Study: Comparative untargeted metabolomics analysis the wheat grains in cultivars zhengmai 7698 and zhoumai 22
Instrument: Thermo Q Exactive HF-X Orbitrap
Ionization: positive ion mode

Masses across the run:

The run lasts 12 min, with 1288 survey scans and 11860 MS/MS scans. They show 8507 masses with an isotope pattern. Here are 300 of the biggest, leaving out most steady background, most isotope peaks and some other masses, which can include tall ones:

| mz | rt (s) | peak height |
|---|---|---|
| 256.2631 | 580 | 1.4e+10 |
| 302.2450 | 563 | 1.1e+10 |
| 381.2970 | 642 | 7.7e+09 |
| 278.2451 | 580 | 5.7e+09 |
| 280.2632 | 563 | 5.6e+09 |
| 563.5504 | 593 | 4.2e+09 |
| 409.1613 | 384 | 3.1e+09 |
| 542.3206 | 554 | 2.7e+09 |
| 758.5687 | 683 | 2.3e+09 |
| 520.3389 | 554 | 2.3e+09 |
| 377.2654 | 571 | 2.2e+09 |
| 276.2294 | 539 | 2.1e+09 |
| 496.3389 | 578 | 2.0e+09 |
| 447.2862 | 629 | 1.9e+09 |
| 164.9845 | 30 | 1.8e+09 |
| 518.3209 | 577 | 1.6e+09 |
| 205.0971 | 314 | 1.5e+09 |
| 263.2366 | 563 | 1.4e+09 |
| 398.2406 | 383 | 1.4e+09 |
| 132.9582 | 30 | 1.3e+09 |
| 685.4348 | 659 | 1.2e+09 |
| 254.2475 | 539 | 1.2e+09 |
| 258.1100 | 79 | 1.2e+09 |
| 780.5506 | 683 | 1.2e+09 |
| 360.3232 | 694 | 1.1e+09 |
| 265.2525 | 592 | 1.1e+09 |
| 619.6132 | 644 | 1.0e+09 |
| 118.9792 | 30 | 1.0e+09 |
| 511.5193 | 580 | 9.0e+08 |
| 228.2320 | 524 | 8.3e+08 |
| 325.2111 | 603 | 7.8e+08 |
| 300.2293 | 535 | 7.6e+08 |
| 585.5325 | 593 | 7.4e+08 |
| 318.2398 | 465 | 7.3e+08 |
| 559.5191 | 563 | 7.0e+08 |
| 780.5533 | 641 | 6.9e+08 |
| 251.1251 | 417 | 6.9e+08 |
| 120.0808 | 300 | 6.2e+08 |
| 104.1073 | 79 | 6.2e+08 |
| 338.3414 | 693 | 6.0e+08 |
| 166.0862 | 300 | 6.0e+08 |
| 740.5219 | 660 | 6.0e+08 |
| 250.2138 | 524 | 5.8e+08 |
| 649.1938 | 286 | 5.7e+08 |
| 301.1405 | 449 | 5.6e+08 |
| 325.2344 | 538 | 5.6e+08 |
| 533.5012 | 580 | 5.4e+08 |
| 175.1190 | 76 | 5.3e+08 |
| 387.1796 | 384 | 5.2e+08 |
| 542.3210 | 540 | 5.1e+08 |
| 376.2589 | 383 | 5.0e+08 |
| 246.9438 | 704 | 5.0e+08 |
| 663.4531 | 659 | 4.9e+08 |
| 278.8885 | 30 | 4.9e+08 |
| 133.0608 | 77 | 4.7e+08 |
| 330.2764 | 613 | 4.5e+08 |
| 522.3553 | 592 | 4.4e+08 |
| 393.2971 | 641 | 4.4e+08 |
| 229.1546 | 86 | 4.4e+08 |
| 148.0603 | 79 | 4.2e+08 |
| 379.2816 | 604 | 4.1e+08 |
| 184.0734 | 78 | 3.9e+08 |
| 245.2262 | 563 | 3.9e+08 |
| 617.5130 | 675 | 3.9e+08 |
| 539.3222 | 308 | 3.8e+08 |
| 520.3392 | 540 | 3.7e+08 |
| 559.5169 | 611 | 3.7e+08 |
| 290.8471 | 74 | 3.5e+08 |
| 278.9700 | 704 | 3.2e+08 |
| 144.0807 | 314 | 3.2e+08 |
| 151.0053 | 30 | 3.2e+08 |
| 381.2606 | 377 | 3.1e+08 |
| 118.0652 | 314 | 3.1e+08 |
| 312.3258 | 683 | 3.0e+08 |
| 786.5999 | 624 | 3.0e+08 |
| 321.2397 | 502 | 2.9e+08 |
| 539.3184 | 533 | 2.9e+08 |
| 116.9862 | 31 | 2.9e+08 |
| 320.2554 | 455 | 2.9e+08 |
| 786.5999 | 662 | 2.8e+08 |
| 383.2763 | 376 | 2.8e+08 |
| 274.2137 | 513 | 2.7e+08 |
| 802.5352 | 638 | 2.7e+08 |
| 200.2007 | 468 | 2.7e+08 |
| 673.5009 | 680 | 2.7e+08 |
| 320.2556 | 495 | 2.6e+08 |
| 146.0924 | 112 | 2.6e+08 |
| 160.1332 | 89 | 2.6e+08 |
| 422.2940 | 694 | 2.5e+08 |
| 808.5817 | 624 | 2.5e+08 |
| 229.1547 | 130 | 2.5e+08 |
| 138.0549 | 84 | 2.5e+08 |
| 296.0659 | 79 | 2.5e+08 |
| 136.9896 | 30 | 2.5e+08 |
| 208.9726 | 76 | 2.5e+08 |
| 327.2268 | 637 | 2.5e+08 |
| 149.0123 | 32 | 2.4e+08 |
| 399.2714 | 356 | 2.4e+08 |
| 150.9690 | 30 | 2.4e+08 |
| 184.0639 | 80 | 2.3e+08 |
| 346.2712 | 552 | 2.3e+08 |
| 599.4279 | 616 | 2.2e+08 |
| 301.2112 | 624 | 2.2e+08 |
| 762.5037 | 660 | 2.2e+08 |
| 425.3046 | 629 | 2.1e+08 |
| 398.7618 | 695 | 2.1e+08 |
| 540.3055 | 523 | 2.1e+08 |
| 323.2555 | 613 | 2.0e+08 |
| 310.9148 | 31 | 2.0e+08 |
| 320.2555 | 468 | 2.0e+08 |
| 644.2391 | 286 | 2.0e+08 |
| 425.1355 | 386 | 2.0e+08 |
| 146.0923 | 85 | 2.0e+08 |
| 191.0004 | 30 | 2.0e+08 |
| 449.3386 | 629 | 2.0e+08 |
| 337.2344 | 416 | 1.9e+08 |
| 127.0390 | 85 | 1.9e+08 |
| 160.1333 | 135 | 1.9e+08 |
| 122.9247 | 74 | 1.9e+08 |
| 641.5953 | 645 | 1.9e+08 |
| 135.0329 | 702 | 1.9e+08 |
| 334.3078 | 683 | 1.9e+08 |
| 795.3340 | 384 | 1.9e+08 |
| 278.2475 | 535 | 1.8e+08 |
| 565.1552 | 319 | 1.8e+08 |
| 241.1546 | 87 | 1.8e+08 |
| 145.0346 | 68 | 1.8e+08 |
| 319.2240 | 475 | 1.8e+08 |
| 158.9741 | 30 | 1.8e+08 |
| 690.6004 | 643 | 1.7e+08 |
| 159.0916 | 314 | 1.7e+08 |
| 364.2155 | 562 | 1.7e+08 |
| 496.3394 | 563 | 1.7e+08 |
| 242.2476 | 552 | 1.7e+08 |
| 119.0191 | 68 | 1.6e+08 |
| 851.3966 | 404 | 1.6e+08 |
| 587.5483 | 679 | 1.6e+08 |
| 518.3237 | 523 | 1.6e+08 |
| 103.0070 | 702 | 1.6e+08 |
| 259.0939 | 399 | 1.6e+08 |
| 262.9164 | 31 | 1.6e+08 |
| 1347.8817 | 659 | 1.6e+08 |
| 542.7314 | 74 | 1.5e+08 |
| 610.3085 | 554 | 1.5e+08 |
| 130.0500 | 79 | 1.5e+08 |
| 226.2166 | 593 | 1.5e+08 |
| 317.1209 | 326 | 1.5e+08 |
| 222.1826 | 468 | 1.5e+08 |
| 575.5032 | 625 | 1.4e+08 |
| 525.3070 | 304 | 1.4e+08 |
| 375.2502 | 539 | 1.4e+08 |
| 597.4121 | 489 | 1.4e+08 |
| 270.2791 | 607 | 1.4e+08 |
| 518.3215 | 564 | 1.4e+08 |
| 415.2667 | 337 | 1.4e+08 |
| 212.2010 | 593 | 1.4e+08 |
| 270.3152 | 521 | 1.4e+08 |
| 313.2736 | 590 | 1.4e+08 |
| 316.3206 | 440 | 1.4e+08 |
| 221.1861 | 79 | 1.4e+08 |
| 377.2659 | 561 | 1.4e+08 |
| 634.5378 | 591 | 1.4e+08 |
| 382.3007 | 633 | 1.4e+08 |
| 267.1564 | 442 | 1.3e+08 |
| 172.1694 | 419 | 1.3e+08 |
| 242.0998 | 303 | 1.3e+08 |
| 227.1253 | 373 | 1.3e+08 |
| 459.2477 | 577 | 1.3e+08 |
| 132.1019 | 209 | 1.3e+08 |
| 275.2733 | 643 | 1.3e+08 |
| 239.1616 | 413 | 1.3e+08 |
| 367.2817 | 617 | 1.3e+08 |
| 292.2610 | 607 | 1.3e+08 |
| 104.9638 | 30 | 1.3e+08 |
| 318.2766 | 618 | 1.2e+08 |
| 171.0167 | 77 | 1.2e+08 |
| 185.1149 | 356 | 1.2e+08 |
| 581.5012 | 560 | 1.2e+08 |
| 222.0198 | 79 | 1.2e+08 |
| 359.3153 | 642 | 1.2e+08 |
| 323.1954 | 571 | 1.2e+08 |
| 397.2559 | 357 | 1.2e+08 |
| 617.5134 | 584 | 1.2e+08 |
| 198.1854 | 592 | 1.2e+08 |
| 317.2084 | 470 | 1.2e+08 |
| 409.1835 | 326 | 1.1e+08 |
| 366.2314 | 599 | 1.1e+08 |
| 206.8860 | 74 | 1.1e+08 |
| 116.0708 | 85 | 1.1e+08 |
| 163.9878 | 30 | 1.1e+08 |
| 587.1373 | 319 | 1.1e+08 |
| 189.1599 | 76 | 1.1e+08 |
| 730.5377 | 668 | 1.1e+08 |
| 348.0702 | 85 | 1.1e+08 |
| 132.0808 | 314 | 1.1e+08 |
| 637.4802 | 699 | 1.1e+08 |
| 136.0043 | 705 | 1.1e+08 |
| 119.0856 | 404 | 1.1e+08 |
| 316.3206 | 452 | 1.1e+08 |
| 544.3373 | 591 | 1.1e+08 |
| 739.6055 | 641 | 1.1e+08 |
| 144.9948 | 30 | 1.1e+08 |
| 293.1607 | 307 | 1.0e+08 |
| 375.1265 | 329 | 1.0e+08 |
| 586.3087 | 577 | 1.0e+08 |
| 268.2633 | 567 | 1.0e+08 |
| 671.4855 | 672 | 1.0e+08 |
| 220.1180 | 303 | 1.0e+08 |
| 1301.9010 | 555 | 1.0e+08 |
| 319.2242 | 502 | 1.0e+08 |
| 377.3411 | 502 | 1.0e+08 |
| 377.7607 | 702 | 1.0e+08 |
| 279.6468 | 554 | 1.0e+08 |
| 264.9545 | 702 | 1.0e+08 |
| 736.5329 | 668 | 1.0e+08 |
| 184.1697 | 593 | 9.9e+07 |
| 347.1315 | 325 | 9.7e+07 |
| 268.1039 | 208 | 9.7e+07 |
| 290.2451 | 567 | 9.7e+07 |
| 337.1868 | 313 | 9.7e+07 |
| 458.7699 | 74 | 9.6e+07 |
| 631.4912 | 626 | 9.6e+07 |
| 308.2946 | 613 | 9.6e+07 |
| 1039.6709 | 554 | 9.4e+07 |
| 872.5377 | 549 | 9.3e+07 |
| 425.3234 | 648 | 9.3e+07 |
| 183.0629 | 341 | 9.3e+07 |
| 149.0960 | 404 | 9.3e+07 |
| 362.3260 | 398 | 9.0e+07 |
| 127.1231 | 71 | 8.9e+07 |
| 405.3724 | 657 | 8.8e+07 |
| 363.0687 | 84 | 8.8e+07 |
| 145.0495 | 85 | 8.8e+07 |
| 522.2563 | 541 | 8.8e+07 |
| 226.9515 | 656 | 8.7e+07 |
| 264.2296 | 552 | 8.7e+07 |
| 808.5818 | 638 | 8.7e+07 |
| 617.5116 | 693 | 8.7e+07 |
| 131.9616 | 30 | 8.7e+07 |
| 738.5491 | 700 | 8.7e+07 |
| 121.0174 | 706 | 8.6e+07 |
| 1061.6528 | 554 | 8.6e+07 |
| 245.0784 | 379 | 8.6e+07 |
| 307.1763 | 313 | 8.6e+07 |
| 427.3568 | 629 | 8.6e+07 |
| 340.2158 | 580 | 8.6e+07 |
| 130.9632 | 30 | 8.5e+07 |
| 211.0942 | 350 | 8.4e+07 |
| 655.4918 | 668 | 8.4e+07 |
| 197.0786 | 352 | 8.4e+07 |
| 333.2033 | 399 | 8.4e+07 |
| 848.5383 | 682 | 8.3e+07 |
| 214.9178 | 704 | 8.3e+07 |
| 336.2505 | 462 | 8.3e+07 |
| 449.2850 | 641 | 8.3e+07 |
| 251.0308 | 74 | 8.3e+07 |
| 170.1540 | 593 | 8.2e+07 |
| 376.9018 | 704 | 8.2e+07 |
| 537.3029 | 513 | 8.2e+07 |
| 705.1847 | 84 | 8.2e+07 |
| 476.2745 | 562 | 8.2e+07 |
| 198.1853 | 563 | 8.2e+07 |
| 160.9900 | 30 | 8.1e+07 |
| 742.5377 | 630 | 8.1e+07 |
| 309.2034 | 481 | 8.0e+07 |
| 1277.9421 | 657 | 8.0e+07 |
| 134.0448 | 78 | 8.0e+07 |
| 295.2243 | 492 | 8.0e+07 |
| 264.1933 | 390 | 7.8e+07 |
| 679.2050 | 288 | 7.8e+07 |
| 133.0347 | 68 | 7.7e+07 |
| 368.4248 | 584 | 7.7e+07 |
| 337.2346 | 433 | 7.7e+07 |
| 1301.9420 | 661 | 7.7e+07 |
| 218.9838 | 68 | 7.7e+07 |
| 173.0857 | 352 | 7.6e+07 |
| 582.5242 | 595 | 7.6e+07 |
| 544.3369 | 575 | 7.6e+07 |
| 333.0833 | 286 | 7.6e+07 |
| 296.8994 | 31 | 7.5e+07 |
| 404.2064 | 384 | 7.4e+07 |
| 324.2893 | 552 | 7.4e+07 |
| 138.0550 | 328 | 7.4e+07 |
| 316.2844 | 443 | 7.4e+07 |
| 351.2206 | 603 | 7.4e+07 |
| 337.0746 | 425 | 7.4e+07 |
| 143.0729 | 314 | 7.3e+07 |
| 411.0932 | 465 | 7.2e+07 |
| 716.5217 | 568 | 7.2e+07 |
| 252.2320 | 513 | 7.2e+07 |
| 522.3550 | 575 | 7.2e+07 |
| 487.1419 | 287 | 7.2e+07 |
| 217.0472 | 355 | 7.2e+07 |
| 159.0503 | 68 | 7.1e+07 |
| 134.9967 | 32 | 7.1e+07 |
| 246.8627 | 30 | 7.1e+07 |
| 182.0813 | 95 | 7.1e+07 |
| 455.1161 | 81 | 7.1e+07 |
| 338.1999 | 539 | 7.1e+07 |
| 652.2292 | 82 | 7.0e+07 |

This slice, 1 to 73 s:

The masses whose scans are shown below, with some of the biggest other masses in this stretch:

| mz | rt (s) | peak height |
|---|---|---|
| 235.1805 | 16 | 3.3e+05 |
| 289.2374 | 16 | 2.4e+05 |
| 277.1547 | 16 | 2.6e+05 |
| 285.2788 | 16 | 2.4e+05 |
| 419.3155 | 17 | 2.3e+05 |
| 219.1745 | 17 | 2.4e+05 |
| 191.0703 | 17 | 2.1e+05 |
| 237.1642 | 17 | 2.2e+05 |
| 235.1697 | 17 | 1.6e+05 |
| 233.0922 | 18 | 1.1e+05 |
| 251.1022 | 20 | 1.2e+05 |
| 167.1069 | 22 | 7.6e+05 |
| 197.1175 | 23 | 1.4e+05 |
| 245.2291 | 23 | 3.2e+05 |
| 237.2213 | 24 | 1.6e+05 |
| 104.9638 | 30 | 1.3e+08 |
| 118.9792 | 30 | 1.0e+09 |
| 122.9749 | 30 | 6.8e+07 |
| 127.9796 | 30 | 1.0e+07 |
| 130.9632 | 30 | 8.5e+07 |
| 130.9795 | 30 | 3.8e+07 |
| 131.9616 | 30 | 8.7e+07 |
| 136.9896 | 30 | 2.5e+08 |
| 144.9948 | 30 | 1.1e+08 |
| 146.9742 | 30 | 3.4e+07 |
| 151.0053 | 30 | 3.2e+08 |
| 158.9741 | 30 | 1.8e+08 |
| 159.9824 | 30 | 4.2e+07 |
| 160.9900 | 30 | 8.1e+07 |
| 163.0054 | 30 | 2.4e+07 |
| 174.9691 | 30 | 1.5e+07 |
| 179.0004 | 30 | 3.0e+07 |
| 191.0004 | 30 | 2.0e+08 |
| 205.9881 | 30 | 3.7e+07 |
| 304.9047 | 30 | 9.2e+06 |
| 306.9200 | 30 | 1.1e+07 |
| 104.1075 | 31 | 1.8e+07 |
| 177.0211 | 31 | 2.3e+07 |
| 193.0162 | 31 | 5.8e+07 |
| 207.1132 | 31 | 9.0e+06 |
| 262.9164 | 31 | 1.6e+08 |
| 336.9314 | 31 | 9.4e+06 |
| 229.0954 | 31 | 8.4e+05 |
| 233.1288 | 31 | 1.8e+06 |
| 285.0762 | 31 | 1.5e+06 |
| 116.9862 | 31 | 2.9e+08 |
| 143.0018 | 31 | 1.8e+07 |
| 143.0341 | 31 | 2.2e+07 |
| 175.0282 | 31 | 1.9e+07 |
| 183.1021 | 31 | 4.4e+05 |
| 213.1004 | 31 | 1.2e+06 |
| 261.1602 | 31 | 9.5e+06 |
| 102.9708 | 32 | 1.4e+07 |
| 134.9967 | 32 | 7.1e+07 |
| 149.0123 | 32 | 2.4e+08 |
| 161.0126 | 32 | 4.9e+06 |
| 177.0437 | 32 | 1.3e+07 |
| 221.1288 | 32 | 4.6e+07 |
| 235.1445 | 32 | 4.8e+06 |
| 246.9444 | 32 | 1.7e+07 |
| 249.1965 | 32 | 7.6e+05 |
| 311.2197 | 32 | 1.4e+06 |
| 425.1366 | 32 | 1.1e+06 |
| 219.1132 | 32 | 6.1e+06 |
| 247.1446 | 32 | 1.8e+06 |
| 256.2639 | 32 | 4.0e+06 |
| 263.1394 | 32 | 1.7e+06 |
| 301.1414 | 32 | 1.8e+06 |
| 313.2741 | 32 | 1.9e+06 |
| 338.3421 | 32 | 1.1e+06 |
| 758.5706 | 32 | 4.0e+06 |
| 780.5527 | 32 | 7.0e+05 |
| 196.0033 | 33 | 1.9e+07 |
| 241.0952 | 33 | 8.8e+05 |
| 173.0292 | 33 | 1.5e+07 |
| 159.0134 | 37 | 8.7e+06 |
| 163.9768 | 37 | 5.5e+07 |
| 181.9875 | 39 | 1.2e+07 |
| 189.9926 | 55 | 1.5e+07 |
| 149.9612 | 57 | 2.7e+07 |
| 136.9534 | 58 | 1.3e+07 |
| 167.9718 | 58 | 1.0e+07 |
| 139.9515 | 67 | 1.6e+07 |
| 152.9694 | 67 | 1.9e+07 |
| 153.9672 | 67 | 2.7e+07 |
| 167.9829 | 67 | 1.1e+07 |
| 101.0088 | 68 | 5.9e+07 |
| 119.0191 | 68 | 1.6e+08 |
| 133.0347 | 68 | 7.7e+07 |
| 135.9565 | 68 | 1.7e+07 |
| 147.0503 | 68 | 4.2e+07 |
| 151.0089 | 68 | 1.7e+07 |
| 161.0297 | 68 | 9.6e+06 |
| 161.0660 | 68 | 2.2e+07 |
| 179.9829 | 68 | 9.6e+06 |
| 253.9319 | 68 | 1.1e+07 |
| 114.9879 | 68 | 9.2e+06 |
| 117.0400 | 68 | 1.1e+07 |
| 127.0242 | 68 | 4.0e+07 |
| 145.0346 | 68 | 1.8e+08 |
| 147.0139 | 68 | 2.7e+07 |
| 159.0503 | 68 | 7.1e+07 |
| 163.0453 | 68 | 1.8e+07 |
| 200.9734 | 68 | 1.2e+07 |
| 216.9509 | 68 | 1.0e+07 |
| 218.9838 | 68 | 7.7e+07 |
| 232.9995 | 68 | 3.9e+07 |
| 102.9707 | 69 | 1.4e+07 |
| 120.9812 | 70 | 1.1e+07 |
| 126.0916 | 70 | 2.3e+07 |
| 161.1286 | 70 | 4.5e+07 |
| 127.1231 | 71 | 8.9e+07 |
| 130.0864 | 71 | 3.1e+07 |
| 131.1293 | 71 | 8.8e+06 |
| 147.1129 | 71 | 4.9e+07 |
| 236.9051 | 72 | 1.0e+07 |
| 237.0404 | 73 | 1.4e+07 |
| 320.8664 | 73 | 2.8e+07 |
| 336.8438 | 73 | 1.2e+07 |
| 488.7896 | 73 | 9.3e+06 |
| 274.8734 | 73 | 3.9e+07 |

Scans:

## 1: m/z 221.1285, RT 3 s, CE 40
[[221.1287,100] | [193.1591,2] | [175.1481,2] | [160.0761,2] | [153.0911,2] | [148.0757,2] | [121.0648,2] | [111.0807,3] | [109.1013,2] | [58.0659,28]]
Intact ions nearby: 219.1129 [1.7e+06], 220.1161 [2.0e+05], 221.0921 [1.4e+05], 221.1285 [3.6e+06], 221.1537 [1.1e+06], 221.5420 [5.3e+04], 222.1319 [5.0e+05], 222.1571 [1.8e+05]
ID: Ion C12H17N2O2+, likely [M+H]+ of C12H16N2O2; structure open. (p = 0.88).
Candidates for C12H16N2O2 [M+H]+, with the chance of each: O=c1cccc2n1CC1CC2CN(CO)C1 0.43; C[N+]1([O-])CC2CC(C1)c1cccc(=O)n1C2 0.04; something else 0.53
Fragment ions: 58.0659 = C3H8N+; 109.1013 = C8H13+; 111.0807 = C7H11O+; 121.0648 = C8H9O+; 148.0757 = C9H10NO+ (loss of C3H7NO); 153.0911 = C9H13O2+ (loss of C3H4N2); 160.0761 = C10H10NO+ (loss of C2H7NO); 221.1287 = precursor

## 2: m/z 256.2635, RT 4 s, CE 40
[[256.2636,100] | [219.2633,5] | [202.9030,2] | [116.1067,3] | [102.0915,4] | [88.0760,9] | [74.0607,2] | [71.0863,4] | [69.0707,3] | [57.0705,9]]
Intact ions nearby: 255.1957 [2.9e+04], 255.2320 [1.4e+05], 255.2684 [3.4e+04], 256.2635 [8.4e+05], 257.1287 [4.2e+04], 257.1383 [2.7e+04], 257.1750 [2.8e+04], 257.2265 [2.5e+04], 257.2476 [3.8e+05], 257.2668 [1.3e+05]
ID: Likely Palmitamide, CCCCCCCCCCCCCCCC(N)=O or a close isomer (C16H33NO, [M+H]+). (p = 0.84).
Fragment ions: 57.0705 = C4H9+; 69.0707 = C5H9+; 71.0863 = C5H11+; 74.0607 = C3H8NO+; 88.0760 = C4H10NO+; 102.0915 = C5H12NO+; 116.1067 = C6H14NO+; 256.2636 = precursor

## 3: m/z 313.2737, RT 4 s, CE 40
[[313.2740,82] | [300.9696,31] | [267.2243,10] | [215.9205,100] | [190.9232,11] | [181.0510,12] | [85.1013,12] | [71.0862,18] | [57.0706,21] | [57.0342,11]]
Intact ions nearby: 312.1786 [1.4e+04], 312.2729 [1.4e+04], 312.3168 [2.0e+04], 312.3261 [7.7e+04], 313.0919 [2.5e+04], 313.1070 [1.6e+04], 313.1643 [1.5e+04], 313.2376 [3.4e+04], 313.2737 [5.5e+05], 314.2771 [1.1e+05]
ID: Ion formula probably C19H37O3+. Some main peaks are unassigned, so the spectrum may be mixed.

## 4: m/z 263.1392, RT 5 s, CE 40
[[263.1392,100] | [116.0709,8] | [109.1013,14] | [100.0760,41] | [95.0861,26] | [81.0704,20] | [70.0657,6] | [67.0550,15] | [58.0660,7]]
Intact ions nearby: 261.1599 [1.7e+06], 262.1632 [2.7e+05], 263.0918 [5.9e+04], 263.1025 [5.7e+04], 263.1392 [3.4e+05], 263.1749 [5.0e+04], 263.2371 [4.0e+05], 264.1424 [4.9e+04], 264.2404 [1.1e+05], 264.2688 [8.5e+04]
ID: Ion C14H19N2O3+, likely [M+H]+ of C14H18N2O3; structure open. A better scan would help confirm this. (p = 0.72) The spectrum may be mixed.
Fragment ions: 58.0660 = C3H8N+; 67.0550 = C5H7+; 70.0657 = C4H8N+; 81.0704 = C6H9+; 95.0861 = C7H11+; 100.0760 = C5H10NO+; 109.1013 = C8H13+; 116.0709 = C5H10NO2+; 263.1392 = precursor

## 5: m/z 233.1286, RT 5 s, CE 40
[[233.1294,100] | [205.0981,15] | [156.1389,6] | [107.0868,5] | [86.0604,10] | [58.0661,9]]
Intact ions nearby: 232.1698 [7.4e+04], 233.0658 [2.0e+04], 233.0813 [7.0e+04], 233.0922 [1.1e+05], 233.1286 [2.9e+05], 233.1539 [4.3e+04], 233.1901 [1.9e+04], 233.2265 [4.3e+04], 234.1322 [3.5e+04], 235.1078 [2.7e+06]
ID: Ion formula probably C13H17N2O2+. (p = 0.65) The spectrum may be mixed.
Fragment ions: 58.0661 = C3H8N+; 86.0604 = C4H8NO+; 107.0868 = C8H11+; 205.0981 = C11H13N2O2+ (loss of C2H4); 233.1294 = precursor

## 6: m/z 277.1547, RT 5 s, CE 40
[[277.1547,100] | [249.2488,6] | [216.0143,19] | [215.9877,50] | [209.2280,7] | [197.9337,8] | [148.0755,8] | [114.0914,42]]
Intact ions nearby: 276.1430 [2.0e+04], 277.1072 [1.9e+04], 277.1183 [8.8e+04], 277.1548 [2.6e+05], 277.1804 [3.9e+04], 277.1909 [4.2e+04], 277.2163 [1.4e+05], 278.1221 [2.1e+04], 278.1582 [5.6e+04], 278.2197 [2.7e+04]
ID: Ion formula probably C15H21N2O3+. A better scan would help confirm this. The spectrum may be mixed.

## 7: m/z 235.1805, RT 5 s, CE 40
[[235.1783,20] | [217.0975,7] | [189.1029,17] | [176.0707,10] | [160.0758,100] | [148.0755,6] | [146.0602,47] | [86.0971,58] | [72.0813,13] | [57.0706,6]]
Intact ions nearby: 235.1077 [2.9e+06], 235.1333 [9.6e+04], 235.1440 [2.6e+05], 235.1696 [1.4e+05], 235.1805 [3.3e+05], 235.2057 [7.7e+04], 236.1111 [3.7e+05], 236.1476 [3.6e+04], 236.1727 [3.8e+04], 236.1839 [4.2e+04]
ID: Ion formula probably C14H23N2O+. The spectrum may be mixed.

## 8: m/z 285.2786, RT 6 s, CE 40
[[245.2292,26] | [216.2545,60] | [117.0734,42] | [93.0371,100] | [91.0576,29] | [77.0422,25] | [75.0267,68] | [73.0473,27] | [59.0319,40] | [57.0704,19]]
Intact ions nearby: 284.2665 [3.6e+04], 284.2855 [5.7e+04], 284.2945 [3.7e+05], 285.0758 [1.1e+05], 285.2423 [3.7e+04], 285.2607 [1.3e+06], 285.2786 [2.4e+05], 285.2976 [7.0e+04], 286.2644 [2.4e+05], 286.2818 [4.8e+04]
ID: By mass alone: 57.0704 C4H9+. No confident formula. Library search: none. The spectrum may be mixed.

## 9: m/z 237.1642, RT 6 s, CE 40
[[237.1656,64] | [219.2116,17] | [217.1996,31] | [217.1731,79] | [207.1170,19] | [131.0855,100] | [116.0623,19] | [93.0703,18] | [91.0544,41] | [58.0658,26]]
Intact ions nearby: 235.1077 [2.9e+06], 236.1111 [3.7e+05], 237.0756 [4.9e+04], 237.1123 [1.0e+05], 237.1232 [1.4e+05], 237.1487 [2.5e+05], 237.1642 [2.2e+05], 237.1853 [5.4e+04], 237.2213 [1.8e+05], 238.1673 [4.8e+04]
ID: Ion formula probably C18H21+. A better scan would help confirm this. (p = 0.84) The spectrum may be mixed.
Fragment ions: 91.0544 = C7H7+; 93.0703 = C7H9+; 116.0623 = C9H8+•; 131.0855 = C10H11+; 207.1170 = C16H15+ (loss of C2H6); 237.1656 = precursor

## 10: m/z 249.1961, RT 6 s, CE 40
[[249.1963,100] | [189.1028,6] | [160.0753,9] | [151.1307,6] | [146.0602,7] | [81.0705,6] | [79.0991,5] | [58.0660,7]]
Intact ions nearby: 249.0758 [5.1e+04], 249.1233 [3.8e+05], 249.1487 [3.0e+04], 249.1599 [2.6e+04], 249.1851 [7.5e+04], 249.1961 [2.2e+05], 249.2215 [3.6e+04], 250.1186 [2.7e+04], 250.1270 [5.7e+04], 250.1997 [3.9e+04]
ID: Ion formula probably C15H25N2O+. A better scan would help confirm this. The spectrum may be mixed.

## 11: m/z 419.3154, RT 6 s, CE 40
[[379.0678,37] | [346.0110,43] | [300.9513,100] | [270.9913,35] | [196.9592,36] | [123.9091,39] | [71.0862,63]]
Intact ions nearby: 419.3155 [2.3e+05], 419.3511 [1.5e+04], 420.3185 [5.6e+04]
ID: Ion formula probably C26H43O4+. Some main peaks are unassigned, so the spectrum may be mixed.

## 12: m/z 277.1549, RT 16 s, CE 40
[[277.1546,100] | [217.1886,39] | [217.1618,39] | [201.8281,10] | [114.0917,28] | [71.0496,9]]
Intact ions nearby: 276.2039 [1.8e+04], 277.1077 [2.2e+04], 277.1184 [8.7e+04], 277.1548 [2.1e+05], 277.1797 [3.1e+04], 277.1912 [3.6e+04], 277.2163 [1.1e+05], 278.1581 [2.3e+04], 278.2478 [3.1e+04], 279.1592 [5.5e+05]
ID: Ion formula probably C15H21N2O3+. A better scan would help confirm this. The spectrum may be mixed.

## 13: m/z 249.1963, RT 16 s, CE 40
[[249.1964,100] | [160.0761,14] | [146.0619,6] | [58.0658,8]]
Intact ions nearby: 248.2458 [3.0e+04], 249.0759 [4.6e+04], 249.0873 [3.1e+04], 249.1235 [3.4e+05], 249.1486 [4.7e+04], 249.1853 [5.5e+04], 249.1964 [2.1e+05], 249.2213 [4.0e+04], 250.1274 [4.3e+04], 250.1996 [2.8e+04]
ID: Ion formula probably C15H25N2O+. A better scan would help confirm this. The spectrum may be mixed.

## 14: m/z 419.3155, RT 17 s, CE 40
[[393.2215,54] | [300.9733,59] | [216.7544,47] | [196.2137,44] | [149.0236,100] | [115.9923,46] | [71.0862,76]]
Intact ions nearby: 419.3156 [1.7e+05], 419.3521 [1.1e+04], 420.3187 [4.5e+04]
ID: Ion formula probably C26H43O4+. Some main peaks are unassigned, so the spectrum may be mixed.

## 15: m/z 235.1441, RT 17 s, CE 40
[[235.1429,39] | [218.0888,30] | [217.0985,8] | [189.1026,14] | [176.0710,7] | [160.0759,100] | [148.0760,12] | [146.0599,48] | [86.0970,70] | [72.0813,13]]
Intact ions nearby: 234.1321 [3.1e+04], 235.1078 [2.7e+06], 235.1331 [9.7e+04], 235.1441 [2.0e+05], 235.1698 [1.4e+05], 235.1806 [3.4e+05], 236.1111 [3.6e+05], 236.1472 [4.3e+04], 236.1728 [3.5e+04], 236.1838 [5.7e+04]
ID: [M+H]+ of C13H18N2O2; best candidate, uncertain: CC(O)CNCCc1c[nH]c2ccc(O)cc12. (p = 0.52) The spectrum may be mixed.
Candidates for C13H18N2O2 [M+H]+, with the chance of each: CC(O)CNCCc1c[nH]c2ccc(O)cc12 0.52; CC(CO)NCCc1c[nH]c2ccc(O)cc12 0.04; something else 0.44
Fragment ions: 72.0813 = C4H10N+; 86.0970 = C5H12N+; 146.0599 = C9H8NO+ (loss of C4H11NO); 148.0760 = C9H10NO+ (loss of C4H9NO); 160.0759 = C10H10NO+ (loss of C3H9NO); 176.0710 = C10H10NO2+ (loss of C3H9N); 189.1026 = C11H13N2O+ (loss of C2H6O); 235.1429 = precursor

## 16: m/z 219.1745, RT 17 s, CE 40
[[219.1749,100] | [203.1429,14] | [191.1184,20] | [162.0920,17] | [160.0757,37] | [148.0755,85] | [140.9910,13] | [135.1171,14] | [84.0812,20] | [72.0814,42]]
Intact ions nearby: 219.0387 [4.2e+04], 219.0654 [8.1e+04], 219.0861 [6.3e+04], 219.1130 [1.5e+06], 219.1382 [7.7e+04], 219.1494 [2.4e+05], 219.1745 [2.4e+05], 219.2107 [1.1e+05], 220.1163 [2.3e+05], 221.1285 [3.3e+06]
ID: By mass alone: 135.1171 C10H15+. No confident formula. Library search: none. The spectrum may be mixed.

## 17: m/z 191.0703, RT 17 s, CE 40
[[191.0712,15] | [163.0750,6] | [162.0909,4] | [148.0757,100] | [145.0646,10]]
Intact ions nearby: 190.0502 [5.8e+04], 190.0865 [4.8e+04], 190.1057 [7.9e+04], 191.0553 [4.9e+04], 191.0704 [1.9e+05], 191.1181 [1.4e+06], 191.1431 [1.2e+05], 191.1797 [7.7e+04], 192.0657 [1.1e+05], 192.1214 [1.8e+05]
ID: Ion formula probably C11H11O3+. Another ion of the same compound would help confirm this. The spectrum may be mixed.

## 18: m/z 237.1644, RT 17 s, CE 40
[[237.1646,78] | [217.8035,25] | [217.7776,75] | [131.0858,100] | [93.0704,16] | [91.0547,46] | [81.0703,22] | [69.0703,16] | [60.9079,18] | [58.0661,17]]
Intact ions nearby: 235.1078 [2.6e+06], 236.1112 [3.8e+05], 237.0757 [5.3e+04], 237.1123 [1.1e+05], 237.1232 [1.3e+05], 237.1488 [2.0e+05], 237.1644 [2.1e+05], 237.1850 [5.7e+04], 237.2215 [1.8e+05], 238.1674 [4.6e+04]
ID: Ion formula probably C18H21+. A better scan would help confirm this. (p = 0.84) The spectrum may be mixed.
Fragment ions: 69.0703 = C5H9+; 81.0703 = C6H9+; 91.0547 = C7H7+; 93.0704 = C7H9+; 131.0858 = C10H11+; 237.1646 = precursor

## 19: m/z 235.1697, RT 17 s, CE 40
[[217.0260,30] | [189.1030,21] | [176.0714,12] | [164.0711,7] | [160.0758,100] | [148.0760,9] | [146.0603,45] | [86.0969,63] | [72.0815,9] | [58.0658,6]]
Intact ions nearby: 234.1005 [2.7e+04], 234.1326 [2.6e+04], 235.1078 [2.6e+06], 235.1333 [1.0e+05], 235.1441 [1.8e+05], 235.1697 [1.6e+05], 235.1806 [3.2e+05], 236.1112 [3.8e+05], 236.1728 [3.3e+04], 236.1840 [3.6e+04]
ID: By mass alone: 86.0969 C5H12N+, 72.0815 C4H10N+, 58.0658 C3H8N+. Possible markers: 86.0969 (leucine or isoleucine immonium). No confident formula. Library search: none. The spectrum may be mixed.

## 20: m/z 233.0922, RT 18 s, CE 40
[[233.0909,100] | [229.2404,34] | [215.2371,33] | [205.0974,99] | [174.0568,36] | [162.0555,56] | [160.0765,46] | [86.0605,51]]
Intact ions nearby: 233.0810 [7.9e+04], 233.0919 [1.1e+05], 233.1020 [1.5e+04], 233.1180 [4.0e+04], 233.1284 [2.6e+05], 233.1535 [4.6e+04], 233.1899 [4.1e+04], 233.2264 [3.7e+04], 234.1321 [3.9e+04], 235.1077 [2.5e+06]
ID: [M+H]+ of C12H12N2O3; best candidate, uncertain: Phenobarbital, CCC1(c2ccccc2)C(=O)N=C(O)NC1=O. (p = 0.52) The spectrum may be mixed.
Candidates for C12H12N2O3 [M+H]+, with the chance of each: Phenobarbital, CCC1(c2ccccc2)C(=O)N=C(O)NC1=O 0.52; 6-(dimethylamino)-4-methyl-1H-quinoline-2,5,8-trione, Cc1cc(=O)[nH]c2c1C(=O)C(N(C)C)=CC2=O 0.06; something else 0.42
Fragment ions: 86.0605 = C4H8NO+; 160.0765 = C10H10NO+ (loss of C2H3NO2); 162.0555 = C9H8NO2+ (loss of C3H5NO); 205.0974 = C11H13N2O2+ (loss of CO); 233.0909 = precursor

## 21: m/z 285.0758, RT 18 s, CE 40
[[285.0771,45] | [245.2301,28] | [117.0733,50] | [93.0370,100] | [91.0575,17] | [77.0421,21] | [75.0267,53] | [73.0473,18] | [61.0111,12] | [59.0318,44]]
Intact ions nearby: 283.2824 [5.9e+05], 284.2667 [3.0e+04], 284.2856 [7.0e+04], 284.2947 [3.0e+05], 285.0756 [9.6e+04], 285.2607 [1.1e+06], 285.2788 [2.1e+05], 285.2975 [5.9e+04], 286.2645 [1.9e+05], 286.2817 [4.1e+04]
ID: No confident formula. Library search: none. The spectrum may be mixed.

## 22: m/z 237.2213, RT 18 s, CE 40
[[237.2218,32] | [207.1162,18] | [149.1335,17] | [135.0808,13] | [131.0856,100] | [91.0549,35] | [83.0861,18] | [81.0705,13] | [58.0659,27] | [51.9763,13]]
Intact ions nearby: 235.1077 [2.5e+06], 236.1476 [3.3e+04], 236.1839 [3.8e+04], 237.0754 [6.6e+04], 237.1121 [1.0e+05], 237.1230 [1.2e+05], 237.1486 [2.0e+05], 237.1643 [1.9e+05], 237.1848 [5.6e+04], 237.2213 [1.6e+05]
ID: Ion formula probably C16H29O+. A better scan would help confirm this. The spectrum may be mixed.

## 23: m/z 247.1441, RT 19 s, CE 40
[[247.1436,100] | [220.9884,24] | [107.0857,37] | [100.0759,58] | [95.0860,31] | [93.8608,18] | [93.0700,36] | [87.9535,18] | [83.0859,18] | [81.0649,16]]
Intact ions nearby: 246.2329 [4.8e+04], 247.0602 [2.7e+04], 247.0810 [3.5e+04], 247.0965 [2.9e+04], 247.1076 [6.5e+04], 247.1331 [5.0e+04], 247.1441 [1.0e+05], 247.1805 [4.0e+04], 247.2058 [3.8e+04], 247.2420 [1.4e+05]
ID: Ion formula probably C14H19N2O2+. (p = 0.72) The spectrum may be mixed.
Fragment ions: 83.0859 = C6H11+; 93.0700 = C7H9+; 95.0860 = C7H11+; 100.0759 = C5H10NO+; 107.0857 = C8H11+; 247.1436 = precursor

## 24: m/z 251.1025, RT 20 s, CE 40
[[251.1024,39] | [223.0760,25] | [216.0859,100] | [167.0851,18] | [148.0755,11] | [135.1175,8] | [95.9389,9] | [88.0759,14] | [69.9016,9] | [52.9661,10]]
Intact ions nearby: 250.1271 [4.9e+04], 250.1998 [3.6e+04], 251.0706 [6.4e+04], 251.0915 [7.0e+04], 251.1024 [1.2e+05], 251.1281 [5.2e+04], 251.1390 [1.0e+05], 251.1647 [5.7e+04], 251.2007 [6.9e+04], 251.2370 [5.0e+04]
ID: Ion formula probably C12H15N2O4+. Another ion of the same compound would help confirm this. Some main peaks are unassigned, so the spectrum may be mixed. The spectrum may be mixed.

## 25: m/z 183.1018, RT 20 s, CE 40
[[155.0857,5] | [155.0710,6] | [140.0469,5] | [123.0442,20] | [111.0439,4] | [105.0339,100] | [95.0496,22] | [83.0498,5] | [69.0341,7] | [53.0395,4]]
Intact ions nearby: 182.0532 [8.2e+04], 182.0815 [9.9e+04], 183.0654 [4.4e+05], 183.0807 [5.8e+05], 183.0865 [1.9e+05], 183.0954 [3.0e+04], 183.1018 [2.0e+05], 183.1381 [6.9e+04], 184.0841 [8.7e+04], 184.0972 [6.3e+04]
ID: Ion C10H15O3+, likely [M+H]+ of C10H14O3; structure open. (p = 0.75) The spectrum may be mixed.
Fragment ions: 53.0395 = C4H5+; 69.0341 = C4H5O+; 83.0498 = C5H7O+; 95.0496 = C6H7O+ (loss of C4H8O2); 105.0339 = C7H5O+; 111.0439 = C6H7O2+ (loss of C4H8O); 123.0442 = C7H7O2+ (loss of C3H8O); 155.0710 = C8H11O3+ (loss of C2H4)

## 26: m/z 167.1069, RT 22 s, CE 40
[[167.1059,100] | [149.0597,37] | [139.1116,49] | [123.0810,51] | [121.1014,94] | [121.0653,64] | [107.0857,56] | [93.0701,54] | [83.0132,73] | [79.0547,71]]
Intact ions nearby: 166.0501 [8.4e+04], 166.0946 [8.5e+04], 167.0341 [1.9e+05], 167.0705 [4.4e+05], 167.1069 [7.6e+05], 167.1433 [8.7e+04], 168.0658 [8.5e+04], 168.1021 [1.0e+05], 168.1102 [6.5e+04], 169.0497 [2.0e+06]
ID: Ion C10H15O2+, likely [M+H]+ of C10H14O2; structure open. (p = 0.77) The spectrum may be mixed.
Fragment ions: 79.0547 = C6H7+ (loss of C4H8O2); 83.0132 = C4H3O2+ (loss of C6H12); 93.0701 = C7H9+ (loss of C3H6O2); 107.0857 = C8H11+ (loss of C2H4O2); 121.0653 = C8H9O+ (loss of C2H6O); 121.1014 = C9H13+ (loss of CH2O2); 123.0810 = C8H11O+ (loss of C2H4O); 139.1116 = C9H15O+ (loss of CO); 167.1059 = precursor

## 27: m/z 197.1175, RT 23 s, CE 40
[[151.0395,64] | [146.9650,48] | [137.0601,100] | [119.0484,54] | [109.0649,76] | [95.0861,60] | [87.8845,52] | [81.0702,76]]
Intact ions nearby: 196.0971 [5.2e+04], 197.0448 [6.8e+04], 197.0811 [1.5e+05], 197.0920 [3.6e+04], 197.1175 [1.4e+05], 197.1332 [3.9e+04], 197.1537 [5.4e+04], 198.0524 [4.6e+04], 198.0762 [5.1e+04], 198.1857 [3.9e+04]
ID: Composition C11H17O3+; not identified further. (p = 0.96).
Candidates for C11H16O3 [M+H]+, with the chance of each: CC(C)C12CC(=O)C(C)(C(=O)O)C1C2 0.15; ethyl 1-acetyl-2-methylidenecyclopentane-1-carboxylate, C=C1CCCC1(C(C)=O)C(=O)OCC 0.07; ethyl 1-acetyl-2-methylcyclopent-2-ene-1-carboxylate, CCOC(=O)C1(C(C)=O)CCC=C1C 0.04; something else 0.74
Fragment ions: 81.0702 = C6H9+; 95.0861 = C7H11+; 109.0649 = C7H9O+ (loss of C4H8O2); 137.0601 = C8H9O2+ (loss of C3H8O)

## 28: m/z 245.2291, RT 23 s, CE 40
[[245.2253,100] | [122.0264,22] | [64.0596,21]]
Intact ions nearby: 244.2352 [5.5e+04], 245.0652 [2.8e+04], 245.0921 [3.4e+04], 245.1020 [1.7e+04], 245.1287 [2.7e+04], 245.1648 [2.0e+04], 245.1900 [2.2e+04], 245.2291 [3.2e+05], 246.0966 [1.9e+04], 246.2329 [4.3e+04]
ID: Ion formula probably C15H31O2+. What was isolated is the M+2 isotope of that ion.

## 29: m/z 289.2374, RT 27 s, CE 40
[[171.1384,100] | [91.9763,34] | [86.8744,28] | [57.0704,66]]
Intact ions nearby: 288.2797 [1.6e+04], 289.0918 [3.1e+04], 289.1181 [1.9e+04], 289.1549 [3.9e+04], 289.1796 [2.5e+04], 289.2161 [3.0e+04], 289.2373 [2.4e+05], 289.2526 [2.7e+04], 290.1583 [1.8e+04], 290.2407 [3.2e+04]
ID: Composition C16H33O4+; not identified further. (p = 0.94).
Candidates for C16H32O4 [M+H]+, with the chance of each: 2-(2-butoxyethoxy)ethyl octanoate, CCCCCCCC(=O)OCCOCCOCCCC 0.28; 2-(2-butoxyethoxy)ethyl 2-ethyl-4-methylpentanoate, CCCCOCCOCCOC(=O)C(CC)CC(C)C 0.06; something else 0.66
Fragment ions: 57.0704 = C4H9+; 171.1384 = C10H19O2+

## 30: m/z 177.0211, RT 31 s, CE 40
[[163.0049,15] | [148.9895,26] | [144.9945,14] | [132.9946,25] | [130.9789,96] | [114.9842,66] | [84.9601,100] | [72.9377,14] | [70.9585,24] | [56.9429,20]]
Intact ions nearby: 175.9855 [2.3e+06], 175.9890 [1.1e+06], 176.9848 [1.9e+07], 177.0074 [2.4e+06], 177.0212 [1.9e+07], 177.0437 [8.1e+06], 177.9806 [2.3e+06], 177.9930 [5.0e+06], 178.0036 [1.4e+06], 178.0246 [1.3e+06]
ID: Likely inorganic or metal-containing ion. (p = 0.65) The spectrum may be mixed.

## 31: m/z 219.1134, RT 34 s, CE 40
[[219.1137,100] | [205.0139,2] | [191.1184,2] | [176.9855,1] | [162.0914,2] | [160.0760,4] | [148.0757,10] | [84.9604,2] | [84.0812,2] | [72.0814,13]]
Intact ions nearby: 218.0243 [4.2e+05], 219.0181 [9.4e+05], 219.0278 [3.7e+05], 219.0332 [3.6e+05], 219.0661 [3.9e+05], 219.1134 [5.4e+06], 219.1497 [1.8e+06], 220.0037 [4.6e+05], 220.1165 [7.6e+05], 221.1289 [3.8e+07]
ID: Likely N-Formylcytisine, O=CN1CC2CC(C1)c1cccc(=O)n1C2 or a close isomer (C12H14N2O2, [M+H]+). (p = 0.75) The spectrum may be mixed.
Candidates for C12H14N2O2 [M+H]+, with the chance of each: N-Formylcytisine, O=CN1CC2CC(C1)c1cccc(=O)n1C2 0.49; something else 0.51
Fragment ions: 72.0814 = C4H10N+; 84.0812 = C5H10N+; 148.0757 = C9H10NO+ (loss of C3H5NO); 160.0760 = C10H10NO+ (loss of C2H5NO); 162.0914 = C10H12NO+ (loss of C2H3NO); 191.1184 = C11H15N2O+ (loss of CO); 219.1137 = precursor

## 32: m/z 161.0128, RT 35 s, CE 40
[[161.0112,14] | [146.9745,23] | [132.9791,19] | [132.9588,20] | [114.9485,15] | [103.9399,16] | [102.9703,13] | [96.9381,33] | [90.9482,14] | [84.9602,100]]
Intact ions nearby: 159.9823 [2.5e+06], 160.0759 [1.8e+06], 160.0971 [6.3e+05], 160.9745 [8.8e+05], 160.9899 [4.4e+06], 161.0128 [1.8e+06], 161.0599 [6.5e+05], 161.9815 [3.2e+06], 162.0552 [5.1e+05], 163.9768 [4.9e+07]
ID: Likely inorganic or metal-containing ion. (p = 0.65) The spectrum may be mixed.

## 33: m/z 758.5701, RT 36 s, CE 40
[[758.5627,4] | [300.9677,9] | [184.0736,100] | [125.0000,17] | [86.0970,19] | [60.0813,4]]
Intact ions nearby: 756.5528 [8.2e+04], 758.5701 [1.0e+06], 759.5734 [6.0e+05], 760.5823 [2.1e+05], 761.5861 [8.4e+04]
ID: phosphatidylcholine; PC 34:2; C42H80NO8P; [M+H]+.
Fragment ions: 86.0970 = C5H12N+; 125.0000 = C2H6O4P+; 184.0736 = C5H15NO4P+; 758.5627 = precursor

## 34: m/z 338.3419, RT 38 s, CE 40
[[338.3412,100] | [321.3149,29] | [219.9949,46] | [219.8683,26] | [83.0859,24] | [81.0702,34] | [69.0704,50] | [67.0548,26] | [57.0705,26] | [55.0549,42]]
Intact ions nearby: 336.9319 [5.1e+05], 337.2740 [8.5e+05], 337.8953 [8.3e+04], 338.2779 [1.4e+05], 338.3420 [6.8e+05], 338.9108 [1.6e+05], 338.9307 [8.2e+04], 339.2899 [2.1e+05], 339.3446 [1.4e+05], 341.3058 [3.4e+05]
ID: Composition C22H44NO+; not identified further. (p = 1.00).
Fragment ions: 55.0549 = C4H7+; 57.0705 = C4H9+; 67.0548 = C5H7+; 69.0704 = C5H9+; 81.0702 = C6H9+; 83.0859 = C6H11+; 321.3149 = C22H41O+ (loss of NH3); 338.3412 = precursor

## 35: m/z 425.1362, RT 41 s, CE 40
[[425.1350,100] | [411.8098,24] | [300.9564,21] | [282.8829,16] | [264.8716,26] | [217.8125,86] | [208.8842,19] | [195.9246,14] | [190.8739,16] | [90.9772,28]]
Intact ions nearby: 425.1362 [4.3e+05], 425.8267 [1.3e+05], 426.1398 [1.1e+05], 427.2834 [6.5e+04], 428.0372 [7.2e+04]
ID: Ion formula probably C22H26KO6+. Another ion of the same compound would help confirm this. Some main peaks are unassigned, so the spectrum may be mixed.

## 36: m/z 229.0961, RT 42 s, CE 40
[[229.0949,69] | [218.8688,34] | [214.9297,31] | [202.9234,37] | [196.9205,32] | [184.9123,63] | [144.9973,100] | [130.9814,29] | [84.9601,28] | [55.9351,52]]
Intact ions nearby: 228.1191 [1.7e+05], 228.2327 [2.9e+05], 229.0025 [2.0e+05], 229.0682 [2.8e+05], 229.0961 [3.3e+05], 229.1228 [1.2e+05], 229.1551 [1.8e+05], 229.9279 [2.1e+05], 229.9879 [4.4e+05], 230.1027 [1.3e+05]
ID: No confident formula. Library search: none. The spectrum may be mixed.

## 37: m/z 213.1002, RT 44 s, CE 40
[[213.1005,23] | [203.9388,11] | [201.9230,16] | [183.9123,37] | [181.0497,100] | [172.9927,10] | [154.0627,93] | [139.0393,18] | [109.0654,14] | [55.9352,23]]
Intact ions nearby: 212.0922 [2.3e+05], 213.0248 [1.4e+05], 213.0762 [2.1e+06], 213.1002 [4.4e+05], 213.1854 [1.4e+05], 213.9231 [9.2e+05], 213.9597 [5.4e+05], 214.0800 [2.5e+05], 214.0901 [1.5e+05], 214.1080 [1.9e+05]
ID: By mass alone: 139.0393 C7H7O3+, 109.0654 C7H9O+. No confident formula. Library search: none. The spectrum may be mixed.

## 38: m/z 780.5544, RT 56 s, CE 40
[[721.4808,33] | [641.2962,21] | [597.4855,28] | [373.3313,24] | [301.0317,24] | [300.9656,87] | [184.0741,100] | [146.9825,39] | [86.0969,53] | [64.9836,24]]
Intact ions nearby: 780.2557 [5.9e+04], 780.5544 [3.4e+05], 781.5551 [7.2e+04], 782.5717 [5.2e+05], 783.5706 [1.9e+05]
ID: This mass peaks at the same time as that of scan 33, and the two masses fit one molecule, C42H80NO8P, as [M+H]+ there and [M+Na]+ here. Going by this scan only: Composition C44H79NO8P+; not identified further. (p = 0.94).
Fragment ions: 86.0969 = C5H12N+; 184.0741 = C5H15NO4P+; 373.3313 = C22H45O4+; 597.4855 = C32H70O7P+; 721.4808 = C41H70O8P+ (loss of C3H9N)

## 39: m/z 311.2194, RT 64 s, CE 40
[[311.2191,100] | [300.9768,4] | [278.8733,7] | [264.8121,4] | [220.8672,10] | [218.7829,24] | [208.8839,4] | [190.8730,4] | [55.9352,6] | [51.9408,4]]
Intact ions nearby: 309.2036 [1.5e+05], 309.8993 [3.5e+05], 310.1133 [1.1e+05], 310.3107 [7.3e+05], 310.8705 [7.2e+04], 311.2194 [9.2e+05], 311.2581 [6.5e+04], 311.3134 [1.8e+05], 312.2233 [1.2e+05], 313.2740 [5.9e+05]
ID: Composition C16H32NaO4+; not identified further. Another ion of the same compound would help confirm this.

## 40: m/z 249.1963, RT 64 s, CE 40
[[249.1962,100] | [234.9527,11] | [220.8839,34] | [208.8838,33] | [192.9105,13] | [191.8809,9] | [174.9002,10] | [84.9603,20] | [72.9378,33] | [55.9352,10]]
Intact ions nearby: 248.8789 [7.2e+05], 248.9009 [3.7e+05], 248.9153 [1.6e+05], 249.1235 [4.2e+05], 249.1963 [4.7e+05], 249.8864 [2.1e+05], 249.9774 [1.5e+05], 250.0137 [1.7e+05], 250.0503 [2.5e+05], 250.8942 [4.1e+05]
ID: Likely inorganic or metal-containing ion. (p = 0.80) The spectrum may be mixed.

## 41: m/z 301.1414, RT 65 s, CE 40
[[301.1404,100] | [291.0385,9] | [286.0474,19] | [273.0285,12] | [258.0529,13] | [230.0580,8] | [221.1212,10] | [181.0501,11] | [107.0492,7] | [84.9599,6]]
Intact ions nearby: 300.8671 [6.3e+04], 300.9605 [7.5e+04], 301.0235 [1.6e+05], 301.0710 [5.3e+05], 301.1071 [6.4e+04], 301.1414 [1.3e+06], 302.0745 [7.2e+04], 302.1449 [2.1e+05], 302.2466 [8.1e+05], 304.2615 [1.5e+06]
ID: Composition C16H22NaO4+; not identified further. Another ion of the same compound would help confirm this.

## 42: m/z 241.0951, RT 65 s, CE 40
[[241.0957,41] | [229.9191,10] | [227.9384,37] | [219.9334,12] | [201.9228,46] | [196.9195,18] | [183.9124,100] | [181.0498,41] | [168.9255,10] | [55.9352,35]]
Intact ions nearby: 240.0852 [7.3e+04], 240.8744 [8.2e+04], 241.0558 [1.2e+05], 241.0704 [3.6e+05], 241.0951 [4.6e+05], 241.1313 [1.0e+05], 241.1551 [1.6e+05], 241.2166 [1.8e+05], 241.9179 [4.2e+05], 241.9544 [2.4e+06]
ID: This mass peaks at the same time as that of scan 31, and together they fit one molecule, C12H14N2O2, as [M+H]+ there and [M+Na]+ here. Without that clue: Likely inorganic or metal-containing ion. (p = 0.80) The spectrum may be mixed.

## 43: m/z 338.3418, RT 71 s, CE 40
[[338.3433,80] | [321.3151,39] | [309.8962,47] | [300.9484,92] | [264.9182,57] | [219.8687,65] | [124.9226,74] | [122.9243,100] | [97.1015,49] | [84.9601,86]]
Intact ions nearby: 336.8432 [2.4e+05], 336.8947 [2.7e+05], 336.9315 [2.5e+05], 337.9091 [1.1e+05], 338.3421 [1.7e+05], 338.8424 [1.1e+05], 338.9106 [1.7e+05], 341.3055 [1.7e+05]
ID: Composition C22H44NO+; not identified further. A better scan would help confirm this. Some main peaks are unassigned, so the spectrum may be mixed. The spectrum may be mixed.

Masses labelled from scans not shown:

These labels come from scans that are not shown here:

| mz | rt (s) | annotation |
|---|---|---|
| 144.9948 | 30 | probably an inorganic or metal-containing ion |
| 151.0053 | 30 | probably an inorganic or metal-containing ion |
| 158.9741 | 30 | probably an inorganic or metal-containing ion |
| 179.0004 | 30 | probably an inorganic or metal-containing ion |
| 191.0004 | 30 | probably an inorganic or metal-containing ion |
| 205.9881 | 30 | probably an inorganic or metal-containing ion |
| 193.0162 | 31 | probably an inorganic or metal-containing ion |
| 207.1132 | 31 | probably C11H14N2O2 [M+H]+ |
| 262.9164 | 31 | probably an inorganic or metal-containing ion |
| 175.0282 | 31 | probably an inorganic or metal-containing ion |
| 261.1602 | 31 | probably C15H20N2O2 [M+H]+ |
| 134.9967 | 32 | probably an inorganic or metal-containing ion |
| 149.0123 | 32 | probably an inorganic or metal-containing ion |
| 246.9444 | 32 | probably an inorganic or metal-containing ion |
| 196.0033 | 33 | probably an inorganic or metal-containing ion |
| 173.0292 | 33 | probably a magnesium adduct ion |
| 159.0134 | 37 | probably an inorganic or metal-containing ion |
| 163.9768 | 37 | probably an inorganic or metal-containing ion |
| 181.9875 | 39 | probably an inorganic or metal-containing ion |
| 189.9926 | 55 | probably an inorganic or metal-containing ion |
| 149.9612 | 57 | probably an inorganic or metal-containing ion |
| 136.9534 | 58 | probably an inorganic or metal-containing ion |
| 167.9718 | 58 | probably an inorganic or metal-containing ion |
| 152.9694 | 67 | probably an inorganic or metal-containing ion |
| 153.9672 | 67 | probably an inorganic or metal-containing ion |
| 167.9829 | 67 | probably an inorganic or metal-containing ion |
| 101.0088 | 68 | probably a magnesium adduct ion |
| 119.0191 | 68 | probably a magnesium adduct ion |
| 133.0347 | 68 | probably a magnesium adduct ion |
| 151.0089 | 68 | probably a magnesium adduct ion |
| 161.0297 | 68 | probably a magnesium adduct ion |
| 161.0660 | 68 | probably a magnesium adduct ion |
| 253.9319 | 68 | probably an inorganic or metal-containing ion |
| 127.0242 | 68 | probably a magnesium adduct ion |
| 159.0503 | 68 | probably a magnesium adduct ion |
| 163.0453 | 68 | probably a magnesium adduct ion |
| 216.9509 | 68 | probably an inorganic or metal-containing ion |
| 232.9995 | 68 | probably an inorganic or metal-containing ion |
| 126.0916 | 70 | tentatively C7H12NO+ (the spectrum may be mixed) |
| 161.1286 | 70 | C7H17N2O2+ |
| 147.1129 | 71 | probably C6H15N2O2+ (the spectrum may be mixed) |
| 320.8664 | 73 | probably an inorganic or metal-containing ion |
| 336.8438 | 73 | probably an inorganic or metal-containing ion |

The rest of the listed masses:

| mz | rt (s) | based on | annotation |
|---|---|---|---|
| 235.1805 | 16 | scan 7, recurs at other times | tentatively C14H23N2O+ (the spectrum may be mixed) (perhaps background, or a peak's tail) |
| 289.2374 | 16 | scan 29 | C16H33O4+ |
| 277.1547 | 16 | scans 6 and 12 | tentatively C15H21N2O3+ (the spectrum may be mixed) |
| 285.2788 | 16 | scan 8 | unassigned |
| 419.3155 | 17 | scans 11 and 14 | tentatively C26H43O4+ (the spectrum may be mixed) |
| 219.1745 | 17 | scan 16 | unassigned |
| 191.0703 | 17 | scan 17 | tentatively C11H11O3+ (the spectrum may be mixed) |
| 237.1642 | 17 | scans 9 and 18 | tentatively C18H21+ (the spectrum may be mixed) |
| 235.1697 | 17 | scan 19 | unassigned |
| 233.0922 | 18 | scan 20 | tentatively Phenobarbital, C12H12N2O3 [M+H]+ (the spectrum may be mixed) |
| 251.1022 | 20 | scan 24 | tentatively C12H15N2O4+ (the spectrum may be mixed) |
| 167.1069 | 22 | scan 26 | probably C10H14O2 [M+H]+ (the spectrum may be mixed) |
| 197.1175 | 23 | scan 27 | C11H17O3+ |
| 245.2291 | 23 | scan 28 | perhaps an isotope peak of C15H31O2+ |
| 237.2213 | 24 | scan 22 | tentatively C16H29O+ (the spectrum may be mixed) |
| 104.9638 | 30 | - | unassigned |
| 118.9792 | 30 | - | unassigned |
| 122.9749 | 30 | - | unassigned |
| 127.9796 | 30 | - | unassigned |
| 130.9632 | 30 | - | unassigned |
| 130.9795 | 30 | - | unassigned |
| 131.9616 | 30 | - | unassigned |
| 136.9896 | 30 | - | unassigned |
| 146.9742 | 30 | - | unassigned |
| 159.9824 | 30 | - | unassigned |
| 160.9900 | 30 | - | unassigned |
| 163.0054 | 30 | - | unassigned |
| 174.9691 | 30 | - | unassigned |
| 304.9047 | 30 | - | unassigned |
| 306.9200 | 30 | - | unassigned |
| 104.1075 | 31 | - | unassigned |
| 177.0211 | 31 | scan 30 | probably an inorganic or metal-containing ion |
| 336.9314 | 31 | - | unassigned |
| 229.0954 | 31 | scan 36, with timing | probably [M+Na]+ of the molecule that gives 207.1132 (C11H14N2O2) |
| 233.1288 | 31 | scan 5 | tentatively C13H17N2O2+ (the spectrum may be mixed) |
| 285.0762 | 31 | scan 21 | unassigned |
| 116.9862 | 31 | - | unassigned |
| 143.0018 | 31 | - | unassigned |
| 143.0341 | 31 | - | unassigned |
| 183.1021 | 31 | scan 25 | probably C10H14O3 [M+H]+ (the spectrum may be mixed) |
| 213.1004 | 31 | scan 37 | unassigned |
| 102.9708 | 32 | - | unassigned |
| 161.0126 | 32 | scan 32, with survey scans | probably an isotope peak of 159.0134 |
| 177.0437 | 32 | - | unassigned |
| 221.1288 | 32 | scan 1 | probably C12H16N2O2 [M+H]+ |
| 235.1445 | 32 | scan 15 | tentatively CC(O)CNCCc1c[nH]c2ccc(O)cc12, C13H18N2O2 [M+H]+ (the spectrum may be mixed) |
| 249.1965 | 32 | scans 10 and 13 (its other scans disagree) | tentatively C15H25N2O+ (the spectrum may be mixed) |
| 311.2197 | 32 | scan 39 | probably C16H32NaO4+ |
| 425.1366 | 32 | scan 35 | tentatively C22H26KO6+ (the spectrum may be mixed) |
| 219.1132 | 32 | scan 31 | likely N-Formylcytisine or an isomer, C12H14N2O2 [M+H]+ (the spectrum may be mixed) |
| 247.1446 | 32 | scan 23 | tentatively C14H19N2O2+ (the spectrum may be mixed) |
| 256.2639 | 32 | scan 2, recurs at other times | likely Palmitamide or an isomer, C16H33NO [M+H]+, usually a lab contaminant (perhaps background, or a peak's tail) |
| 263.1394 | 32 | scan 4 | probably C14H18N2O3 [M+H]+ (the spectrum may be mixed) |
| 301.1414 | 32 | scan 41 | probably C16H22NaO4+ |
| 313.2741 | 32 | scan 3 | tentatively C19H37O3+ (the spectrum may be mixed) |
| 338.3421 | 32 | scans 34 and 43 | C22H44NO+ |
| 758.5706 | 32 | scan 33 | PC 34:2, C42H80NO8P [M+H]+ |
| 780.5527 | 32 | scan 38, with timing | C44H79NO8P+, though it may just be [M+Na]+ of the molecule that gives 758.5706 (PC 34:2) |
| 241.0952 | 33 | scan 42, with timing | probably [M+Na]+ of the molecule that gives 219.1132 (likely N-Formylcytisine or an isomer) |
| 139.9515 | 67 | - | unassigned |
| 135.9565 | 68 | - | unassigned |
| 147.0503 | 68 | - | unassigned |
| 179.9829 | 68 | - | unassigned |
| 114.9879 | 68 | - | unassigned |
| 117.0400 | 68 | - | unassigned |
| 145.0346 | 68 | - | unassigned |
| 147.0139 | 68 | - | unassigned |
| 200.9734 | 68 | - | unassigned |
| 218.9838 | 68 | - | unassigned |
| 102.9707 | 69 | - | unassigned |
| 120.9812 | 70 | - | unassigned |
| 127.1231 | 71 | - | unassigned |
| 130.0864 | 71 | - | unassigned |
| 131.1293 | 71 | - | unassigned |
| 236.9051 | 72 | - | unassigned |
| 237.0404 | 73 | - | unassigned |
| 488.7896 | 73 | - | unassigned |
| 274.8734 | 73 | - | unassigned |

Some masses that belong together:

- At 31 s, 2 masses probably come from one molecule, C11H14N2O2: 207.1132 [M+H]+ and 229.0954 [M+Na]+.
- At 32 s, 2 masses probably come from one molecule, likely N-Formylcytisine or an isomer (C12H14N2O2): 219.1132 [M+H]+ and 241.0952 [M+Na]+.